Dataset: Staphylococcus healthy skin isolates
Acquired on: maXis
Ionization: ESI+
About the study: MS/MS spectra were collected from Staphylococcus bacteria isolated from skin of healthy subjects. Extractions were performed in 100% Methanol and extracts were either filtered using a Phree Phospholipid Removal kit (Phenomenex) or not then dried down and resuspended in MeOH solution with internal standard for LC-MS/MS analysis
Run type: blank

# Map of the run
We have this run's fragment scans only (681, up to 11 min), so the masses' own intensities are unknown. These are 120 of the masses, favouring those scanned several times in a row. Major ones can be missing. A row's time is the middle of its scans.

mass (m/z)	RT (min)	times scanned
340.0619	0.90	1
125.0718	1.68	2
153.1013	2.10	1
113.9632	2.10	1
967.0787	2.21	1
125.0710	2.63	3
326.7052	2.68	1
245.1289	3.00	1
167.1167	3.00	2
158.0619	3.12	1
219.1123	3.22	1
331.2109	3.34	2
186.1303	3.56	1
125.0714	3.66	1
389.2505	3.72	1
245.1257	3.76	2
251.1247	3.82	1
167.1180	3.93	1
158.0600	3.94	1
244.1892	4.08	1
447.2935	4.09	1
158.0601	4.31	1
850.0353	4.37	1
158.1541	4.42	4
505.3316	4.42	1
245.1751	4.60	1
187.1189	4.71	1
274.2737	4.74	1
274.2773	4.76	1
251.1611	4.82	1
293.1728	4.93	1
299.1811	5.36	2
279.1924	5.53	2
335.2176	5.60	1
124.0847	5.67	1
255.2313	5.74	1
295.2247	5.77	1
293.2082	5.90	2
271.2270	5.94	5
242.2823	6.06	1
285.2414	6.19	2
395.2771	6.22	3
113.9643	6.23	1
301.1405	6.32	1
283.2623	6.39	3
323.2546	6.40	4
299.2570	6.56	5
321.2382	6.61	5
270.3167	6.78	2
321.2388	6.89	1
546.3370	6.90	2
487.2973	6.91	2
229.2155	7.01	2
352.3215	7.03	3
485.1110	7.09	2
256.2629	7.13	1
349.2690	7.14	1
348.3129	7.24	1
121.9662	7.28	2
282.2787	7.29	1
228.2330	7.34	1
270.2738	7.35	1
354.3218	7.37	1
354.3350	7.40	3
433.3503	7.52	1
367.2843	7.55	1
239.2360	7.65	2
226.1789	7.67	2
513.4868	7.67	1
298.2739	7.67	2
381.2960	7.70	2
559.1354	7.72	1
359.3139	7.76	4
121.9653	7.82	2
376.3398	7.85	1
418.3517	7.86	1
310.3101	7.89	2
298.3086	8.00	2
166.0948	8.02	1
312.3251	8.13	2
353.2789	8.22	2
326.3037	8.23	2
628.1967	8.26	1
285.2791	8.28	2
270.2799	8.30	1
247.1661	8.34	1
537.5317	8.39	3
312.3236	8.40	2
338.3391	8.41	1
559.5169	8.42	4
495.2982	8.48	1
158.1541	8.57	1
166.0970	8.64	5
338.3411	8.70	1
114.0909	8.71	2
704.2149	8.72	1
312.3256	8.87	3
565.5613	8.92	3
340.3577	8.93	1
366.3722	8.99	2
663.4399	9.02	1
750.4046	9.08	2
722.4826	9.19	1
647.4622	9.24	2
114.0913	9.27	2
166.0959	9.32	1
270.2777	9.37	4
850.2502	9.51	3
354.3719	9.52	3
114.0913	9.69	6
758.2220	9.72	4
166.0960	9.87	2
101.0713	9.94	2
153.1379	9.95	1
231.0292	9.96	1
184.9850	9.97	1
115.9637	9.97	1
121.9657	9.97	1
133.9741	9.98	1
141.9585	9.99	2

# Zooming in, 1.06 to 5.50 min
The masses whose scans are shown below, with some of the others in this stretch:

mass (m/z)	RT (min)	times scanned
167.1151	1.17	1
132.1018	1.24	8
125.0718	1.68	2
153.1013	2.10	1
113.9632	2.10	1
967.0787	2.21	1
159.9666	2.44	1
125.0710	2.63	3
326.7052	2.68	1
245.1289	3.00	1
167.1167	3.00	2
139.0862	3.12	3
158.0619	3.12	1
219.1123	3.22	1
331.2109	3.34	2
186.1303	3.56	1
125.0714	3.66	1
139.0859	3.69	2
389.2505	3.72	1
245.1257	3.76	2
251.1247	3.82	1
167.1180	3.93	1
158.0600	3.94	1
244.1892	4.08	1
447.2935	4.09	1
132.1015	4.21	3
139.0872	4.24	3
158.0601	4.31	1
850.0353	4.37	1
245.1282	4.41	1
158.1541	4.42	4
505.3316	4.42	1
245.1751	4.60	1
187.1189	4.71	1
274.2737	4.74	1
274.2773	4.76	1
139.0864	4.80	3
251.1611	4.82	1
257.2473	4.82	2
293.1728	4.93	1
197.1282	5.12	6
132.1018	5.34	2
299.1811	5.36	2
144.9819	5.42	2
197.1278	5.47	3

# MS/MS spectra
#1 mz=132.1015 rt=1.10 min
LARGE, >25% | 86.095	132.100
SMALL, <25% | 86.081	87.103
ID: Ion C6H14NO2+, likely [M+H]+ of C6H13NO2; structure open. Likely class: Carboxylic acids and derivatives.
Peak assignments: m/z 86.095 C5H12N+ (CH2O2 lost) | m/z 132.100 C6H14NO2+ (precursor)

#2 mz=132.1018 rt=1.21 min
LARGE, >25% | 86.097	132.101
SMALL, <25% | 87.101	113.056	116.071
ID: Ion C6H14NO2+, likely [M+H]+ of C6H13NO2; structure open. Likely class: Carboxylic acids and derivatives.
Structure candidates for C6H13NO2 [M+H]+, most likely first: Leucine, CC(C)CC(N)C(=O)O, p=0.30 | Isoleucine, CCC(C)C(N)C(=O)O, p=0.03 | other, p=0.67
Peak assignments: m/z 86.097 C5H12N+ (CH2O2 lost) | m/z 116.071 C5H10NO2+ (CH4 lost) | m/z 132.101 C6H14NO2+ (precursor)

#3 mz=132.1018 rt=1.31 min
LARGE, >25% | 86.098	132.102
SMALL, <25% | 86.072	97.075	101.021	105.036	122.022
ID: Ion C6H14NO2+, likely [M+H]+ of C6H13NO2; structure open. Likely class: Carboxylic acids and derivatives.
Structure candidates for C6H13NO2 [M+H]+, most likely first: Leucine, CC(C)CC(N)C(=O)O, p=0.25 | Isoleucine, CCC(C)C(N)C(=O)O, p=0.06 | other, p=0.69
Peak assignments: m/z 86.098 C5H12N+ (CH2O2 lost) | m/z 132.102 C6H14NO2+ (precursor)

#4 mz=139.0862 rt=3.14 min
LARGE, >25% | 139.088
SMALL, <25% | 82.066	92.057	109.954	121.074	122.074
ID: Ion C7H11N2O+, likely [M+H]+ of C7H10N2O; structure open.
Structure candidates for C7H10N2O [M+H]+, most likely first: 1,6-dimethyl-4H-diazepin-7-one, CC1=CCC=NN(C)C1=O, p=0.21 | (4,6-dimethylpyrimidin-2-yl)methanol, Cc1cc(C)nc(CO)n1, p=0.09 | 3-hydroxy-1-methyl-3,4-dihydro-2H-pyridine-5-carbonitrile, CN1C=C(C#N)CC(O)C1, p=0.07 | other, p=0.63
Peak assignments: m/z 82.066 C5H8N+ (C2H3NO lost) | m/z 121.074 C7H9N2+ (H2O lost) | m/z 139.088 C7H11N2O+ (precursor)

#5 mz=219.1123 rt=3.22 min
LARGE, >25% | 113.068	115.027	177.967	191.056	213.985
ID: Tentative composition C10H16N2NaO2+. This ion alone may not settle the call.

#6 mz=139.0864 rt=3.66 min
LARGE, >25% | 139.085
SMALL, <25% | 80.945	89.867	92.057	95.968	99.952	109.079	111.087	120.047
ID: Ion formula C7H11N2O+; adduct and structure open. A better scan would help confirm this.

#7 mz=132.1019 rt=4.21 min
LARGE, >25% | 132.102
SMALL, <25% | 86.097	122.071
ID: [M+H]+ of C6H13NO2; a weak lead is Leucine, CC(C)CC(N)C(=O)O or something close to it. Likely class: Carboxylic acids and derivatives. A better scan would help confirm this.
Peak assignments: m/z 86.097 C5H12N+ (CH2O2 lost) | m/z 132.102 C6H14NO2+ (precursor)

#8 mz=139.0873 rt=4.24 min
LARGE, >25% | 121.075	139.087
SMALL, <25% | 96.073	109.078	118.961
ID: Ion formula C7H11N2O+; adduct and structure open. A better scan would help confirm this.
Peak assignments: m/z 109.078 C6H9N2+ (CH2O lost) | m/z 121.075 C7H9N2+ (H2O lost) | m/z 139.087 C7H11N2O+ (precursor)

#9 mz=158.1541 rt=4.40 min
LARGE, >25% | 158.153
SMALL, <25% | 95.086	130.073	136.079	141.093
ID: Tentative composition C9H20NO+.

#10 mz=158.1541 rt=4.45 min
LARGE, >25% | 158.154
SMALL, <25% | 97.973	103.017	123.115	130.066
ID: Tentative composition C9H20NO+.

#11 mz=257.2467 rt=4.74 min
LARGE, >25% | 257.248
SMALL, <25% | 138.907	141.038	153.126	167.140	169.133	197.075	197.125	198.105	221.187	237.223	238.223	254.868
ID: Tentative composition C16H33O2+. A better scan would help confirm this.

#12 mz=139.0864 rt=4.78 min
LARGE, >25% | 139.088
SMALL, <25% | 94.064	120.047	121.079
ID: Ion formula C7H11N2O+; adduct and structure open. A better scan would help confirm this.

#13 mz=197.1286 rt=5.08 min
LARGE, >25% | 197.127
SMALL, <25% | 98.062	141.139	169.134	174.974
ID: Ion C10H17N2O2+, likely [M+H]+ of C10H16N2O2; structure open.
Peak assignments: m/z 98.062 C5H8NO+ (C5H9NO lost) | m/z 141.139 C8H17N2+ (C2O2 lost) | m/z 169.134 C9H17N2O+ (CO lost) | m/z 197.127 C10H17N2O2+ (precursor)

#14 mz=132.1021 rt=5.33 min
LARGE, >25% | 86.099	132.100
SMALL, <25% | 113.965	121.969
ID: Ion formula C6H14NO2+; adduct and structure open.

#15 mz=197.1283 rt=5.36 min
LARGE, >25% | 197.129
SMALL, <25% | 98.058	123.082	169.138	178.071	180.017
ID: Tentative composition C10H17N2O2+. A better scan would help confirm this.

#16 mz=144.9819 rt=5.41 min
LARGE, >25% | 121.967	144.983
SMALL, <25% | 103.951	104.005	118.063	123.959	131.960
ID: Reads as inorganic or metal-containing ion. A better scan would help confirm this.

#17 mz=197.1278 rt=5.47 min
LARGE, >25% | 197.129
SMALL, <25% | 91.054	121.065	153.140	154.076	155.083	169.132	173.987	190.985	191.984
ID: Tentative composition C10H17N2O2+.
Structure candidates for C10H16N2O2 [M+H]+, most likely first: 3,4-bis(propylamino)cyclobut-3-ene-1,2-dione, CCCNc1c(NCCC)c(=O)c1=O, p=0.12 | other, p=0.88
Peak assignments: m/z 91.054 C7H7+ (C3H10N2O2 lost) | m/z 121.065 C8H9O+ (C2H8N2O lost) | m/z 153.140 C9H17N2+ (CO2 lost) | m/z 169.132 C9H17N2O+ (CO lost) | m/z 197.129 C10H17N2O2+ (precursor)

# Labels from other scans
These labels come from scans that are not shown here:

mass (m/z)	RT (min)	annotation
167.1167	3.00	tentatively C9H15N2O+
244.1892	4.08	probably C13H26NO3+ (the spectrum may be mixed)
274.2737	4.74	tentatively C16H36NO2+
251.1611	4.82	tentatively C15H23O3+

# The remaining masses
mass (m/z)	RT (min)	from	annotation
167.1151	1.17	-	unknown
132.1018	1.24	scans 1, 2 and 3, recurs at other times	probably C6H13NO2 [M+H]+ (perhaps background, or a peak's tail)
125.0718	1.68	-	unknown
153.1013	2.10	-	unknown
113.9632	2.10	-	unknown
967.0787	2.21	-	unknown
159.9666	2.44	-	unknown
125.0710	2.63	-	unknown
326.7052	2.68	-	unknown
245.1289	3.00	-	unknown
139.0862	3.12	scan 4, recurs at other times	probably C7H10N2O [M+H]+ (perhaps background, or a peak's tail)
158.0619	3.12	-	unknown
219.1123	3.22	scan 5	tentatively C10H16N2NaO2+
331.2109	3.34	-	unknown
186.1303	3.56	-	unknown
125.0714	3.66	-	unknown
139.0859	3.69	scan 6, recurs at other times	probably C7H11N2O+ (perhaps background, or a peak's tail)
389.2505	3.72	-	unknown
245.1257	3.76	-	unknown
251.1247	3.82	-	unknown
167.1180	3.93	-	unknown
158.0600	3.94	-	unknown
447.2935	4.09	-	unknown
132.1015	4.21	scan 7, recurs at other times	tentatively Leucine or an isomer, C6H13NO2 [M+H]+ (perhaps background, or a peak's tail)
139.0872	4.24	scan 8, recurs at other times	probably C7H11N2O+ (perhaps background, or a peak's tail)
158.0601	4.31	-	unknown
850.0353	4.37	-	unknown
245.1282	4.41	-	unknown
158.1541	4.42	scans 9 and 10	tentatively C9H20NO+
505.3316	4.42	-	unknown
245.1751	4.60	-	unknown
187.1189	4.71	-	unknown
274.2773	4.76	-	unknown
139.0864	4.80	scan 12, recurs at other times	probably C7H11N2O+ (perhaps background, or a peak's tail)
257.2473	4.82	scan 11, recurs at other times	tentatively C16H33O2+ (perhaps background, or a peak's tail)
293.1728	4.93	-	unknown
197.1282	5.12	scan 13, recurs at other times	probably C10H16N2O2 [M+H]+ (perhaps background, or a peak's tail)
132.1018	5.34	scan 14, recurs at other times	probably C6H14NO2+ (perhaps background, or a peak's tail)
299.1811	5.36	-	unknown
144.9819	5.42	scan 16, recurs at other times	probably an inorganic or metal-containing ion (perhaps background, or a peak's tail)
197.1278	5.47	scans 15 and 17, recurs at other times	tentatively C10H17N2O2+ (perhaps background, or a peak's tail)